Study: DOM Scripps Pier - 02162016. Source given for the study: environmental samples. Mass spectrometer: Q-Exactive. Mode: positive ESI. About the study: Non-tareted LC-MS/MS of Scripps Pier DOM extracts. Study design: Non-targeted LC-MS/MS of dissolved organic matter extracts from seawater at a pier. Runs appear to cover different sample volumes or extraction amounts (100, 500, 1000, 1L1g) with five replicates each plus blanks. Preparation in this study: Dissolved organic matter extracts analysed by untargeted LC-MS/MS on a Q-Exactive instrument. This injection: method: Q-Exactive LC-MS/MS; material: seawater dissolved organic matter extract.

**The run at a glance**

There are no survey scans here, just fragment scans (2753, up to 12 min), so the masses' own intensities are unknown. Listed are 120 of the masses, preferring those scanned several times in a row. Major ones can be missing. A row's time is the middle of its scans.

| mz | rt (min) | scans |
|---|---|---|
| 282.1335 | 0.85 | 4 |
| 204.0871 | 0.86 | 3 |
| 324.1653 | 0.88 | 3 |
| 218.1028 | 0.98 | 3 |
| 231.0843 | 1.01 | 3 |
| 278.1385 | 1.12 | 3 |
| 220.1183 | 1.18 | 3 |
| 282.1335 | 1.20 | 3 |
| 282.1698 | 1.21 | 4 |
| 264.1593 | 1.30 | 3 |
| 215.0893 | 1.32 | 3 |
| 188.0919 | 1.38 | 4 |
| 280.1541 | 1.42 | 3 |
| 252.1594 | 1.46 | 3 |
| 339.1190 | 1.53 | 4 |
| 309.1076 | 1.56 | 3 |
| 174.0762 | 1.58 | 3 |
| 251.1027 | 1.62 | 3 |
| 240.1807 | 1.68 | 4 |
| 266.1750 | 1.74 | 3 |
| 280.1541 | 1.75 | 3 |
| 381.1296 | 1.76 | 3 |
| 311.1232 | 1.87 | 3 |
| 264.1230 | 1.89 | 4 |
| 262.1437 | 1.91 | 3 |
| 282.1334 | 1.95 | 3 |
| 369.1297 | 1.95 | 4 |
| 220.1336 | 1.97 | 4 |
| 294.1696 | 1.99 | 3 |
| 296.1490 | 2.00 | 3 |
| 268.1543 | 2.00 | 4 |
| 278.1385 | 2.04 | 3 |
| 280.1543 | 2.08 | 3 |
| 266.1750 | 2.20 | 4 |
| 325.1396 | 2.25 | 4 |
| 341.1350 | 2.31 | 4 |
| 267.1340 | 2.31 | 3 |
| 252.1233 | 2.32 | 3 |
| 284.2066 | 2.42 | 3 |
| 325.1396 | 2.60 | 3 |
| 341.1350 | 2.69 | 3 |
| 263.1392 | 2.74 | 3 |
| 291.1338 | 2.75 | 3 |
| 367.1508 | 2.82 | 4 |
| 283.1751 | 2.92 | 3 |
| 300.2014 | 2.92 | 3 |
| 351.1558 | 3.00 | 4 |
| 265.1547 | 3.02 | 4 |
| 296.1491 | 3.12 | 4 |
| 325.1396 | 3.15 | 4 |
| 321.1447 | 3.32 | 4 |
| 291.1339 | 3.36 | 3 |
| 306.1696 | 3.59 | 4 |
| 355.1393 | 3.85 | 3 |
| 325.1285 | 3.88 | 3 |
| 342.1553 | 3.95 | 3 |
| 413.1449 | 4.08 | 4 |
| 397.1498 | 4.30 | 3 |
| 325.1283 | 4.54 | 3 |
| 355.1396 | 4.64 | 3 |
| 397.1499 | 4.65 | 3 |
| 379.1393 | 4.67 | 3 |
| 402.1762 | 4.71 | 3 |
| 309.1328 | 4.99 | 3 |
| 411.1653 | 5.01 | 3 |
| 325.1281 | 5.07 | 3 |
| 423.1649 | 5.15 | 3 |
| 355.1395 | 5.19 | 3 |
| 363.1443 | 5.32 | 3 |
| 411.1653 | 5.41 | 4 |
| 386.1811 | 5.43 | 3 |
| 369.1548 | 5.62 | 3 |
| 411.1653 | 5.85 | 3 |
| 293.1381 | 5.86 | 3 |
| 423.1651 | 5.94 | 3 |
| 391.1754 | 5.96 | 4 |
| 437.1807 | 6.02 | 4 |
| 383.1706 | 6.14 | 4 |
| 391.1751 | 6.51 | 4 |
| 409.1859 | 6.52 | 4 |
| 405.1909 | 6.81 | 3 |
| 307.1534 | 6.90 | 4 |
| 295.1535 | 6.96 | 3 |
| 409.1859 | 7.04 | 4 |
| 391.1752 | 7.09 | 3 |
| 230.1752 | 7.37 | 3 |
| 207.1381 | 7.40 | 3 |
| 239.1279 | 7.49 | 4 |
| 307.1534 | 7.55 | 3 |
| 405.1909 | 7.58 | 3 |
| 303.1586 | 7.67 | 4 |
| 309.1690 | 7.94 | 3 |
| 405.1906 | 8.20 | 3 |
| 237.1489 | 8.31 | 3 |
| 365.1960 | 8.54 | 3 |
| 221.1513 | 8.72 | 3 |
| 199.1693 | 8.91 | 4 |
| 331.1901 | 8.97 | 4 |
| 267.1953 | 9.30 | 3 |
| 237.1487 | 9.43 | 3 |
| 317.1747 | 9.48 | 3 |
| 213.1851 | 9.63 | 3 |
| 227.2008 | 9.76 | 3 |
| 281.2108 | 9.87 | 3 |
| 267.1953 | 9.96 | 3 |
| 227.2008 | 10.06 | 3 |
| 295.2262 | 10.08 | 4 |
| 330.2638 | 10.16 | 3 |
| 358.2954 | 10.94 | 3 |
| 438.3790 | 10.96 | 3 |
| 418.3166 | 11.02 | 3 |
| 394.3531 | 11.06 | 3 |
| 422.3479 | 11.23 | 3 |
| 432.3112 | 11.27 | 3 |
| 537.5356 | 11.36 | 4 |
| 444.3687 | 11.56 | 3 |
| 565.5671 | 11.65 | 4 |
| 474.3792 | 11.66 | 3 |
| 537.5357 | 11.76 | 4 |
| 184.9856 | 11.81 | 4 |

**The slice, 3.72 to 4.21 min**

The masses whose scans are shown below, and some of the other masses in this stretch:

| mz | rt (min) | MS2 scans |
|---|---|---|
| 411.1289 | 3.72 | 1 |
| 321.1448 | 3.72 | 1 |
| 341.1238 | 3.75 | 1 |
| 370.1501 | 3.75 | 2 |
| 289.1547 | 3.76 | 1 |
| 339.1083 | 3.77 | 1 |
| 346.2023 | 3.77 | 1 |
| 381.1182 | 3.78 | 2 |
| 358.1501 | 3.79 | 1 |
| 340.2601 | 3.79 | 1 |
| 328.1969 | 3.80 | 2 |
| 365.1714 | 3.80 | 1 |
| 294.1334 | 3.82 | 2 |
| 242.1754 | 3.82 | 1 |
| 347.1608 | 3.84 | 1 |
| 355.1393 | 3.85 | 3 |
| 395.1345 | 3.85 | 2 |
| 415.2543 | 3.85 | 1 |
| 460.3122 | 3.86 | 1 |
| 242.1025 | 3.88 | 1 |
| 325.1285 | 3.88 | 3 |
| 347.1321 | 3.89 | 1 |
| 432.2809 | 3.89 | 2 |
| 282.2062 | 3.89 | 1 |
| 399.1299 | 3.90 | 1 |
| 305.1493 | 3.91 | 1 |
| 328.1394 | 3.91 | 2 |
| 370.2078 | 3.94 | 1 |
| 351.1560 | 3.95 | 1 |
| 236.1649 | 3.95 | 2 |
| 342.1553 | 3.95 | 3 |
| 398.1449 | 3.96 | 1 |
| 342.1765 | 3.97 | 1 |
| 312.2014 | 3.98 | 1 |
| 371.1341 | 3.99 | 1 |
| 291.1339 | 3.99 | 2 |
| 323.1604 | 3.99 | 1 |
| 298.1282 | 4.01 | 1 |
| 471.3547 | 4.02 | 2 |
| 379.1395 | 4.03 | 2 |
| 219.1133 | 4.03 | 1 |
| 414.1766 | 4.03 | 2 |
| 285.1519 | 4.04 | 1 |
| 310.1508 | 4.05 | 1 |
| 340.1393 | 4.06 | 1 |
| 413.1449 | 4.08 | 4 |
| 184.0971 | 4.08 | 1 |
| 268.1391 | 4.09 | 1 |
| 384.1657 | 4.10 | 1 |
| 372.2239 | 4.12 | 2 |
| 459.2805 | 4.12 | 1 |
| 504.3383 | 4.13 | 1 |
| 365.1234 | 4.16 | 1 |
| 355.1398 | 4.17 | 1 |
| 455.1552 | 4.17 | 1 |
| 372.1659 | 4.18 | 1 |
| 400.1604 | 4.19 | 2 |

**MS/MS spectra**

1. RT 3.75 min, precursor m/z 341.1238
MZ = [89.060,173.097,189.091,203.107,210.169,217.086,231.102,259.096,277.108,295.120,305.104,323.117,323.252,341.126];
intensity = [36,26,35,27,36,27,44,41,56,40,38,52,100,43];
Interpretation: Ion C16H21O8+, likely [M+H]+ of C16H20O8; structure open.
Annotated peaks:
- 89.060 C4H9O2+
- 173.097 C12H13O+ (C4H8O7 lost)
- 189.091 C12H13O2+ (C4H8O6 lost)
- 203.107 C13H15O2+ (C3H6O6 lost)
- 217.086 C13H13O3+ (C3H8O5 lost)
- 231.102 C14H15O3+ (C2H6O5 lost)
- 259.096 C15H15O4+
- 277.108 C15H17O5+ (CH2O2 + H2O lost)
- 341.126 C16H21O8+ precursor

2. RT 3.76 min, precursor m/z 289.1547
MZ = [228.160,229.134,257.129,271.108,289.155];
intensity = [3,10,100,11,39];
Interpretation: [M+H]+ of C16H20N2O3; best candidate, uncertain: COC(=O)c1ccc(C)cc1C1=NC(C)(C(C)C)C(=O)N1.
Candidates for C16H20N2O3 [M+H]+, with the chance of each:
- 0.62 COC(=O)c1ccc(C)cc1C1=NC(C)(C(C)C)C(=O)N1
- 0.16 Imazamethabenz methyl (meta), COC(=O)c1cc(C)ccc1C1=NC(C)(C(C)C)C(=O)N1
- 0.06 Rollipyrrole, C=CC1=C(C)C(=O)NC1(C=C1NC(=O)C(CC)=C1C)OC
- 0.04 CCC1=C(C)C(=O)NC1=Cc1[nH]c(C)c(C(=O)OC)c1C
- 0.12 not listed
Annotated peaks:
- 229.134 C14H17N2O+ (C2H4O2 lost)
- 257.129 C15H17N2O2+ (CH4O lost)
- 289.155 C16H21N2O3+ precursor

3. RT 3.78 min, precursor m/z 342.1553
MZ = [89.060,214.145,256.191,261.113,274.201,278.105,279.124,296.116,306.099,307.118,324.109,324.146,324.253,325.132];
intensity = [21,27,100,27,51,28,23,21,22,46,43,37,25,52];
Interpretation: The ion is C16H24NO7+.
Annotated peaks:
- 89.060 C4H9O2+
- 214.145 C11H20NO3+ (C5H4O4 lost)
- 261.113 C15H17O4+
- 279.124 C15H19O5+ (CH5NO2 lost)
- 307.118 C16H19O6+ (H2O + NH3 lost)
- 324.146 C16H22NO6+ (H2O lost)

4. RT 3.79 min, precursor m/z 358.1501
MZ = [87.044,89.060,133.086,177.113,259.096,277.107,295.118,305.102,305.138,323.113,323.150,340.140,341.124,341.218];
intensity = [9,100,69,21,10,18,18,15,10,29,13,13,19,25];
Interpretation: Elutes with scan 1, and the two masses fit one molecule, C16H20O8, as [M+H]+ there and [M+NH4]+ here. That would make the ion C16H24NO8+.
Annotated peaks:
- 87.044 C4H7O2+
- 89.060 C4H9O2+
- 133.086 C6H13O3+
- 177.113 C8H17O4+ (C8H7NO4 lost)
- 259.096 C15H15O4+
- 277.107 C15H17O5+
- 295.118 C15H19O6+ (CH5NO2 lost)
- 305.102 C16H17O6+ (2 H2O + NH3 lost)
- 323.113 C16H19O7+ (H2O + NH3 lost)
- 340.140 C16H22NO7+ (H2O lost)
- 341.124 C16H21O8+ (NH3 lost)

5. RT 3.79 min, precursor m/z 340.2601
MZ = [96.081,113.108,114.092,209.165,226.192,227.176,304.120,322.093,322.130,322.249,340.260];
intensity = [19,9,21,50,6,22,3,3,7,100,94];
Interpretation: [M+H]+ of C18H33N3O3; best candidate, uncertain: O=C1CCCCCNC(=O)CCCCCNC(=O)CCCCCN1. Likely class: Lactams.
Candidates, with the chance of each:
- 0.69 O=C1CCCCCNC(=O)CCCCCNC(=O)CCCCCN1 as [M+H]+
- 0.03 6-[6-(6-aminohexanoylamino)hexanoylamino]hexanoic acid, NCCCCCC(=O)NCCCCCC(=O)NCCCCCC(=O)O as [M+H-H2O]+
- 0.28 not listed
Annotated peaks:
- 96.081 C6H10N+
- 113.108 C6H13N2+
- 114.092 C6H12NO+
- 209.165 C12H21N2O+ (C6H13NO2 lost)
- 226.192 C12H24N3O+ (C6H10O2 lost)
- 227.176 C12H23N2O2+ (C6H11NO lost)
- 322.249 C18H32N3O2+ (H2O lost)
- 340.260 C18H34N3O3+ precursor

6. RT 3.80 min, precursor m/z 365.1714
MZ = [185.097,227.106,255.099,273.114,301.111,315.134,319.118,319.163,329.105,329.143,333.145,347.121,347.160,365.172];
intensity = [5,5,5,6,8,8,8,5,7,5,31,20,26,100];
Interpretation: The ion is C18H25N2O6+. This scan alone may not settle the call.
Annotated peaks:
- 185.097 C13H13O+ (C5H12N2O5 lost)
- 315.134 C17H19N2O4+
- 319.118 C17H19O6+ (CH6N2 lost)
- 333.145 C17H21N2O5+ (CH4O lost)
- 347.160 C18H23N2O5+ (H2O lost)
- 365.172 C18H25N2O6+ precursor

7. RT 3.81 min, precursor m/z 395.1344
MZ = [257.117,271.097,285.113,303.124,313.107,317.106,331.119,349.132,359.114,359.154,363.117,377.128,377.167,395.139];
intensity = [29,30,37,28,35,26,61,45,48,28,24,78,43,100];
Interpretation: Neutral losses: 2 H2O to 359.114, CH2O2 + H2O to 331.119.

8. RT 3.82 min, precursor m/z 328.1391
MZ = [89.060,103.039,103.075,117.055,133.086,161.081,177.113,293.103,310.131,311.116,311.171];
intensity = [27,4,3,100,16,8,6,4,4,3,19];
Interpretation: Ion C15H22NO7+, likely [M+NH4]+ of C15H18O7; structure open.
Annotated peaks:
- 89.060 C4H9O2+
- 103.039 C4H7O3+
- 117.055 C5H9O3+
- 133.086 C6H13O3+ (C9H9NO4 lost)
- 161.081 C7H13O4+ (C8H9NO3 lost)
- 177.113 C8H17O4+ (C7H5NO3 lost)

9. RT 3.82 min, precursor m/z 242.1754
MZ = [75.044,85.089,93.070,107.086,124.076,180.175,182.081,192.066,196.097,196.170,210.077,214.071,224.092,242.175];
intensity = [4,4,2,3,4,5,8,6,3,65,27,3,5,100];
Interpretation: Ion C13H24NO3+, likely [M+H]+ of C13H23NO3; structure open.
Annotated peaks:
- 75.044 C3H7O2+ (C10H17NO lost)
- 107.086 C8H11+ (C5H13NO3 lost)
- 124.076 C7H10NO+ (C6H14O2 lost)
- 180.175 C12H22N+ (CH2O3 lost)
- 196.170 C12H22NO+ (CH2O2 lost)
- 242.175 C13H24NO3+ precursor

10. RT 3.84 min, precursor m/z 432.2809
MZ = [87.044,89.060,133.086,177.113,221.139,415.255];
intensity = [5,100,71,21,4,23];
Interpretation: Likely Nonaethylene glycol, OCCOCCOCCOCCOCCOCCOCCOCCOCCO (C18H38O10, [M+NH4]+).
Candidates for C18H38O10 [M+NH4]+, with the chance of each:
- 0.88 Nonaethylene glycol, OCCOCCOCCOCCOCCOCCOCCOCCOCCO
- 0.12 not listed
Annotated peaks:
- 87.044 C4H7O2+
- 89.060 C4H9O2+ (piece *CCOCCO)
- 133.086 C6H13O3+ (piece *CCOCCOCCO)
- 177.113 C8H17O4+ (piece *CCOCCOCCOCCO)
- 415.255 C18H39O10+ (NH3 lost)

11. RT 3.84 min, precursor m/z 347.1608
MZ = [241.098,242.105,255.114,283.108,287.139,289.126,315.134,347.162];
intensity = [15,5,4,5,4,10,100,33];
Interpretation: [M+H]+ of C18H22N2O5; a weak lead is COc1cc(-c2nc3c(n2O)C(=O)CC(C)(C)C3)cc(OC)c1OC or something close to it.
Annotated peaks:
- 241.098 C14H13N2O2+ (C4H10O3 lost)
- 283.108 C16H15N2O3+
- 287.139 C16H19N2O3+ (C2H4O2 lost)
- 315.134 C17H19N2O4+ (CH4O lost)
- 347.162 C18H23N2O5+ precursor

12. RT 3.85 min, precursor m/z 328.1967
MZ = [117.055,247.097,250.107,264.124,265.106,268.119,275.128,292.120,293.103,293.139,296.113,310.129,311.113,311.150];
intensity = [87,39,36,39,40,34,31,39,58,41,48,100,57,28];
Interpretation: The ion is C13H30NO8+. Some main peaks are unassigned, so the spectrum may be mixed.

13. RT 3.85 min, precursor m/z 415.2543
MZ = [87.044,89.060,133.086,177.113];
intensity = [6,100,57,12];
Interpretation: Appears at about the same time as scan 10, and the two masses fit one molecule, C18H38O10, as [M+NH4]+ there and [M+H]+ here. Level 3: C18H38O10 | [M+H]+ | Nonaethylene glycol or isomer | OCCOCCOCCOCCOCCOCCOCCOCCOCCO. Compound class: Organic oxygen compounds / Organooxygen compounds.
Annotated peaks:
- 87.044 C4H7O2+
- 89.060 C4H9O2+
- 133.086 C6H13O3+
- 177.113 C8H17O4+

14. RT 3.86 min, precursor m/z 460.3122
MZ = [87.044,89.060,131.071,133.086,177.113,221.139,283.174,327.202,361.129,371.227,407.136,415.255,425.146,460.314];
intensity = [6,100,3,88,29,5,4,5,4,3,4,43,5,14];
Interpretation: [M+NH4]+ of C20H42O10; best candidate, uncertain: PEG-10EO, CCOCCOCCOCCOCCOCCOCCOCCOCCOCCO. Likely class: Organooxygen compounds.
Candidates for C20H42O10 [M+NH4]+, with the chance of each:
- 0.53 PEG-10EO, CCOCCOCCOCCOCCOCCOCCOCCOCCOCCO
- 0.47 not listed
Annotated peaks:
- 87.044 C4H7O2+
- 89.060 C4H9O2+
- 133.086 C6H13O3+
- 177.113 C8H17O4+
- 221.139 C10H21O5+
- 327.202 C14H31O8+ (C6H15NO2 lost)
- 415.255 C18H39O10+ (C2H7N lost)
- 460.314 C20H46NO10+ precursor

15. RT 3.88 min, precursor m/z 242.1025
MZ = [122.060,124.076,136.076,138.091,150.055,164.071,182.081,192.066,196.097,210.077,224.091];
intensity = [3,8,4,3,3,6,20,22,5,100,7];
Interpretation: Ion C11H16NO5+, likely [M+H]+ of C11H15NO5; structure open.
Annotated peaks:
- 124.076 C7H10NO+ (C4H6O4 lost)
- 136.076 C8H10NO+ (C3H6O4 lost)
- 164.071 C9H10NO2+ (C2H6O3 lost)
- 182.081 C9H12NO3+ (C2H4O2 lost)
- 192.066 C10H10NO3+
- 196.097 C10H14NO3+ (CH2O2 lost)
- 210.077 C10H12NO4+ (CH4O lost)
- 224.091 C11H14NO4+ (H2O lost)

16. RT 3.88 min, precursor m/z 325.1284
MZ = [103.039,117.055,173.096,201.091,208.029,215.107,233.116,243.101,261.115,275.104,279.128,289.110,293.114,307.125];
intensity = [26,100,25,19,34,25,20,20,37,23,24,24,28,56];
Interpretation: Fragments with one fitting formula: 117.055 C5H9O3+, 103.039 C4H7O3+.

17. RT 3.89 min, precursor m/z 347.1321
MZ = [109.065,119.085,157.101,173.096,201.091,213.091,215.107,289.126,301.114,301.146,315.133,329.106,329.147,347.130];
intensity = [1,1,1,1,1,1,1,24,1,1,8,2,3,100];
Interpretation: Best ion formula, uncertain: C13H24NaO9+. This ion alone may not settle the call.
Annotated peaks:
- 109.065 C7H9O+
- 119.085 C9H11+
- 157.101 C12H13+
- 173.096 C12H13O+
- 289.126 C11H22NaO7+ (C2H2O2 lost)
- 347.130 C13H24NaO9+ precursor

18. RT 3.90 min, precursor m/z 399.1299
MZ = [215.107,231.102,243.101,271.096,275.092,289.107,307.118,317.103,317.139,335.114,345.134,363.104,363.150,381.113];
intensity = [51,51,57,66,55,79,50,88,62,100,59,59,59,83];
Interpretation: Probably not a sample metabolite as such: calcium adduct ion, CaC15H28O8Na+.

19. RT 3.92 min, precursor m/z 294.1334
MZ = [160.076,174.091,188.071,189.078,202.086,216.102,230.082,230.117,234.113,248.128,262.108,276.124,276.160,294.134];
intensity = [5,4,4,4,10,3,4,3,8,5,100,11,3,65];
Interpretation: Ion C15H20NO5+, likely [M+H]+ of C15H19NO5; structure open.
Annotated peaks:
- 160.076 C10H10NO+ (C5H10O4 lost)
- 174.091 C11H12NO+ (C4H8O4 lost)
- 202.086 C12H12NO2+ (C3H8O3 lost)
- 230.082 C13H12NO3+
- 234.113 C13H16NO3+ (C2H4O2 lost)
- 248.128 C14H18NO3+ (CH2O2 lost)
- 262.108 C14H16NO4+ (CH4O lost)
- 276.124 C15H18NO4+ (H2O lost)
- 294.134 C15H20NO5+ precursor

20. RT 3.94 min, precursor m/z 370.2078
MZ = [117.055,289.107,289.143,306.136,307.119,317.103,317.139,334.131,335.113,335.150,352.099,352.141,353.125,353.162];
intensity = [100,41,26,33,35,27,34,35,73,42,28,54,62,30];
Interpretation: Fragments with one fitting formula: 117.055 C5H9O3+.

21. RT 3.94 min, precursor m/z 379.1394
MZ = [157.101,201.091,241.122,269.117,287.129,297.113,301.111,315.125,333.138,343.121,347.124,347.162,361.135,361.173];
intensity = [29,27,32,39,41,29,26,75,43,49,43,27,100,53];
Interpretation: The ion is C19H23O8+.
Annotated peaks:
- 157.101 C12H13+
- 201.091 C13H13O2+ (C6H10O6 lost)
- 241.122 C16H17O2+ (C3H6O6 lost)
- 269.117 C17H17O3+ (C2H6O5 lost)
- 287.129 C17H19O4+ (C2H4O4 lost)
- 297.113 C18H17O4+

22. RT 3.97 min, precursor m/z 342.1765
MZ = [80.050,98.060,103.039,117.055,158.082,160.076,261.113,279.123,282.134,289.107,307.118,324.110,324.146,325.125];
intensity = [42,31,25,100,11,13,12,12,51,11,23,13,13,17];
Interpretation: Best ion formula, uncertain: C13H28NO9+.
Annotated peaks:
- 103.039 C4H7O3+
- 117.055 C5H9O3+
- 158.082 C7H12NO3+
- 160.076 C10H10NO+

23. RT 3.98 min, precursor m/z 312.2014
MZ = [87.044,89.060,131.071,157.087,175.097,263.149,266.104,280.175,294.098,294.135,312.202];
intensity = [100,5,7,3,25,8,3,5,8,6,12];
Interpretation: Ion C13H30NO7+, likely [M+NH4]+ of C13H26O7; structure open. This scan alone may not settle the call.
Annotated peaks:
- 87.044 C4H7O2+
- 89.060 C4H9O2+
- 131.071 C6H11O3+
- 263.149 C12H23O6+
- 280.175 C12H26NO6+ (CH4O lost)
- 312.202 C13H30NO7+ precursor

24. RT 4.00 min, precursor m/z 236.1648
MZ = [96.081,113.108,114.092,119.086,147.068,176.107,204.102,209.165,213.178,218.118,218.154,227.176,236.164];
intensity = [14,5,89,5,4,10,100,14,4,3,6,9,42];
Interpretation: Ion C14H22NO2+, likely [M+H]+ of C14H21NO2; structure open.

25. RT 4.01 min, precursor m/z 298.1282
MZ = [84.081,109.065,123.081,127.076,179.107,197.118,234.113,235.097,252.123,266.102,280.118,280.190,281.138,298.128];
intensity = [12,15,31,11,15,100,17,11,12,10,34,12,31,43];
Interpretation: The ion is C14H20NO6+.
Annotated peaks:
- 84.081 C5H10N+
- 109.065 C7H9O+ (C7H11NO5 lost)
- 123.081 C8H11O+ (C6H9NO5 lost)
- 127.076 C7H11O2+ (C7H9NO4 lost)
- 179.107 C11H15O2+ (C3H5NO4 lost)
- 197.118 C11H17O3+ (C3H3NO3 lost)
- 234.113 C13H16NO3+ (CH2O2 + H2O lost)
- 235.097 C13H15O4+ (CH5NO2 lost)
- 252.123 C13H18NO4+ (CH2O2 lost)
- 266.102 C13H16NO5+ (CH4O lost)
- 280.118 C14H18NO5+ (H2O lost)
- 298.128 C14H20NO6+ precursor

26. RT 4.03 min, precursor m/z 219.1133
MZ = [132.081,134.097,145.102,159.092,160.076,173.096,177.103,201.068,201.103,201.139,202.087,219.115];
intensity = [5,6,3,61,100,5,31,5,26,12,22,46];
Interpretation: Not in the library, but it fragments like C5:0 Serotonin (CCCCC(=O)NCCc1c[nH]c2ccc(O)cc12) offset by -42.0470 = -C3H6. Formula C12H14N2O2, [M+H]+. The scaffold is a hypothesis.
Annotated peaks:
- 132.081 C9H10N+ (C3H5NO2 lost)
- 159.092 C10H11N2+ (C2H4O2 lost)
- 160.076 C10H10NO+ (C2H5NO lost)
- 177.103 C10H13N2O+ (C2H2O lost)
- 201.103 C12H13N2O+ (H2O lost)
- 202.087 C12H12NO2+ (NH3 lost)
- 219.115 C12H15N2O2+ precursor

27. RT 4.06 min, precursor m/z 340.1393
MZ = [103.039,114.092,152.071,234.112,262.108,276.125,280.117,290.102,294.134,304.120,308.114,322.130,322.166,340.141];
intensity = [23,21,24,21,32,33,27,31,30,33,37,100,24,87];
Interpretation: The ion is C16H22NO7+.
Annotated peaks:
- 103.039 C4H7O3+
- 114.092 C6H12NO+
- 152.071 C8H10NO2+ (C8H12O5 lost)
- 234.112 C13H16NO3+ (C3H6O4 lost)
- 262.108 C14H16NO4+ (C2H6O3 lost)
- 290.102 C15H16NO5+
- 294.134 C15H20NO5+ (CH2O2 lost)
- 308.114 C15H18NO6+ (CH4O lost)
- 322.130 C16H20NO6+ (H2O lost)
- 340.141 C16H22NO7+ precursor

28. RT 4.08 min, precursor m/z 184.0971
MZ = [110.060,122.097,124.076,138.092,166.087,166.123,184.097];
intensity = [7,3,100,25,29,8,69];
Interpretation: The ion is C9H14NO3+.
Annotated peaks:
- 110.060 C6H8NO+ (C3H6O2 lost)
- 124.076 C7H10NO+ (C2H4O2 lost)
- 138.092 C8H12NO+ (CH2O2 lost)
- 166.087 C9H12NO2+ (H2O lost)
- 184.097 C9H14NO3+ precursor

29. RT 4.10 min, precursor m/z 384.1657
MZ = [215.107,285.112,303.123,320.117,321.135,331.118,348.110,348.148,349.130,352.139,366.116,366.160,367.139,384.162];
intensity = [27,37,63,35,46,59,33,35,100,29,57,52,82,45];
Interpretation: The ion is C18H26NO8+.
Annotated peaks:
- 215.107 C14H15O2+ (C4H11NO6 lost)
- 285.112 C17H17O4+
- 303.123 C17H19O5+
- 321.135 C17H21O6+ (CH5NO2 lost)
- 331.118 C18H19O6+ (2 H2O + NH3 lost)
- 349.130 C18H21O7+ (H2O + NH3 lost)
- 352.139 C17H22NO7+ (CH4O lost)
- 367.139 C18H23O8+ (NH3 lost)
- 384.162 C18H26NO8+ precursor

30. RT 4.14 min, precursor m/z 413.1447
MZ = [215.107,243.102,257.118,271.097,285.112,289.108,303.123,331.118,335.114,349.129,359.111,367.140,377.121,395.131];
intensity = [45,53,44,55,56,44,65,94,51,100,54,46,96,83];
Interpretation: Ion C19H25O10+, likely [M+H]+ of C19H24O10; structure open.
Annotated peaks:
- 215.107 C14H15O2+ (C5H10O8 lost)
- 243.102 C15H15O3+ (C4H10O7 lost)
- 257.118 C16H17O3+ (C3H8O7 lost)
- 271.097 C16H15O4+
- 285.112 C17H17O4+
- 289.108 C16H17O5+ (C3H8O5 lost)
- 303.123 C17H19O5+ (C2H6O5 lost)
- 331.118 C18H19O6+
- 335.114 C17H19O7+ (C2H6O3 lost)
- 349.129 C18H21O7+ (CH2O2 + H2O lost)
- 367.140 C18H23O8+ (CH2O2 lost)

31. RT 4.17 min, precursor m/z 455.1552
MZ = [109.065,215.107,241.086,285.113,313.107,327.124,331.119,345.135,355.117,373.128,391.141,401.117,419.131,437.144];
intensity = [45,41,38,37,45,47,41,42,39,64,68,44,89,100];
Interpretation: Ion C21H27O11+, likely [M+H]+ of C21H26O11; structure open.
Candidates for C21H26O11 [M+H]+, with the chance of each:
- 0.05 COC(=O)C12OCC34C(CC5C(C)=CC(=O)C(O)C5(C)C3C(O)C1O)OC(=O)C(O)C24O (in silico)
- 0.04 COC1C(=O)OC2OC34C(=O)OC5C(O)C(C(C)(C)C)C21C53C(O)C1OC(=O)C(C)C14O
- 0.03 COC(=O)C12OCC34C(CC5C(C)=C(O)C(=O)CC5(C)C3C(O)C1O)OC(=O)C(O)C24O (in silico)
- 0.88 not listed
Annotated peaks:
- 109.065 C7H9O+
- 215.107 C14H15O2+
- 241.086 C15H13O3+
- 285.113 C17H17O4+ (C4H10O7 lost)
- 313.107 C18H17O5+
- 327.124 C19H19O5+
- 331.119 C18H19O6+ (C3H8O5 lost)
- 355.117 C20H19O6+
- 373.128 C20H21O7+
- 437.144 C21H25O10+ (H2O lost)

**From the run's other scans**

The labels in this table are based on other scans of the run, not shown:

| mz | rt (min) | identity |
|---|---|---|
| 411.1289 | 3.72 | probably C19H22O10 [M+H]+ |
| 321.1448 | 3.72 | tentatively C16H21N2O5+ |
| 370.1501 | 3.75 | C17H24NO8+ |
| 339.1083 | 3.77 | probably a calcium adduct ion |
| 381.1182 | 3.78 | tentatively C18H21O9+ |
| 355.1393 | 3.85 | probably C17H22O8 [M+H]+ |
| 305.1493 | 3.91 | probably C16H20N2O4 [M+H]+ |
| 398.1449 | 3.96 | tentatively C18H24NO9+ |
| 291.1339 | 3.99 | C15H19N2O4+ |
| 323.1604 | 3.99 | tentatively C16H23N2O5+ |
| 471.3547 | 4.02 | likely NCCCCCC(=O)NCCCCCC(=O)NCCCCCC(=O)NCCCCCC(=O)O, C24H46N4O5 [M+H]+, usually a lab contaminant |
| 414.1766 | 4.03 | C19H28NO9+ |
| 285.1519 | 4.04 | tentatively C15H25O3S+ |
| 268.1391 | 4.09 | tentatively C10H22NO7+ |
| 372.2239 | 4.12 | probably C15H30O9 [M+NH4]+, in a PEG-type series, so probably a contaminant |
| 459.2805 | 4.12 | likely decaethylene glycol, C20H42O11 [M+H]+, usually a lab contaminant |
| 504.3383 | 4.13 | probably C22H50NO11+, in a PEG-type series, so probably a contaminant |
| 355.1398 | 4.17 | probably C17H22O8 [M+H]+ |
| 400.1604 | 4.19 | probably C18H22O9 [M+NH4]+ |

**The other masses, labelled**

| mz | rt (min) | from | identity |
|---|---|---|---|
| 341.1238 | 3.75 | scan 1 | probably C16H20O8 [M+H]+ |
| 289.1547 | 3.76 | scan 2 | tentatively COC(=O)c1ccc(C)cc1C1=NC(C)(C(C)C)C(=O)N1, C16H20N2O3 [M+H]+ |
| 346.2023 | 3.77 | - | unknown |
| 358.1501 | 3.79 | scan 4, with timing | probably [M+NH4]+ of the molecule that gives 341.1238 (C16H20O8) |
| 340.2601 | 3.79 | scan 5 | tentatively O=C1CCCCCNC(=O)CCCCCNC(=O)CCCCCN1, C18H33N3O3 [M+H]+, usually a lab contaminant |
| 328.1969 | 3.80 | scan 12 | probably C13H30NO8+ (the spectrum may be mixed), in a PEG-type series, so probably a contaminant |
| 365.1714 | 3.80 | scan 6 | probably C18H25N2O6+ |
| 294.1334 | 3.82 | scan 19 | probably C15H19NO5 [M+H]+ |
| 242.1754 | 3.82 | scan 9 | probably C13H23NO3 [M+H]+ |
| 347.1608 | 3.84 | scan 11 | tentatively COc1cc(-c2nc3c(n2O)C(=O)CC(C)(C)C3)cc(OC)c1OC or an isomer, C18H22N2O5 [M+H]+ |
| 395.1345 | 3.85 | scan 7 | unknown |
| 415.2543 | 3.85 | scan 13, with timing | probably [M+H]+ of the molecule that gives 432.2809 (likely Nonaethylene glycol), usually a lab contaminant |
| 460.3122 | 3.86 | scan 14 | tentatively PEG-10EO, C20H42O10 [M+NH4]+, usually a lab contaminant |
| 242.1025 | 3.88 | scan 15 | probably C11H15NO5 [M+H]+ |
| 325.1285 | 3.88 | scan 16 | unknown |
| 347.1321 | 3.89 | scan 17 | tentatively C13H24NaO9+ |
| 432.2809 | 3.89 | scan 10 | likely Nonaethylene glycol, C18H38O10 [M+NH4]+, usually a lab contaminant |
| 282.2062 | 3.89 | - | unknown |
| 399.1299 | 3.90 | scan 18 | probably a calcium adduct ion |
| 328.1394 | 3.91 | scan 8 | probably C15H18O7 [M+NH4]+ |
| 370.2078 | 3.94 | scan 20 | unknown |
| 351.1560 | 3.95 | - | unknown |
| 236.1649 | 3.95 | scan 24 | probably C14H21NO2 [M+H]+ |
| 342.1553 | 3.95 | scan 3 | C16H24NO7+ |
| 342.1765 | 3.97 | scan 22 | tentatively C13H28NO9+ |
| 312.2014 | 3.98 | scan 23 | probably C13H26O7 [M+NH4]+ |
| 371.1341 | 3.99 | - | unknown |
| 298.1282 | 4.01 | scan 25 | C14H20NO6+ |
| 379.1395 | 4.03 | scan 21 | C19H23O8+ |
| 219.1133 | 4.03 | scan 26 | probably C12H14N2O2 [M+H]+ |
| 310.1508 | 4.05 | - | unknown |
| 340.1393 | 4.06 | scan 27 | C16H22NO7+ |
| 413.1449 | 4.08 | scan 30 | probably C19H24O10 [M+H]+ |
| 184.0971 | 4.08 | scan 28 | C9H14NO3+ |
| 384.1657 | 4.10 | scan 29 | C18H26NO8+ |
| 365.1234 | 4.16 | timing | probably [M+H-H2O]+ of the molecule that gives 400.1604 (C18H22O9) |
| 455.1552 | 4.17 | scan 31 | probably C21H26O11 [M+H]+ |
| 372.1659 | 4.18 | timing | probably [M+NH4]+ of the molecule that gives 355.1398 (C17H22O8) |

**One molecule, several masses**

- At 3.75 min, 2 masses probably come from one molecule, C16H20O8: 341.1238 [M+H]+ and 358.1501 [M+NH4]+.
- At 3.89 min, 2 masses probably come from one molecule, likely Nonaethylene glycol (C18H38O10), usually a lab contaminant: 432.2809 [M+NH4]+ and 415.2543 [M+H]+.
- At 4.17 min, 2 masses probably come from one molecule, C17H22O8: 355.1398 [M+H]+ and 372.1659 [M+NH4]+.
- At 4.19 min, 2 masses probably come from one molecule, C18H22O9: 400.1604 [M+NH4]+ and 365.1234 [M+H-H2O]+.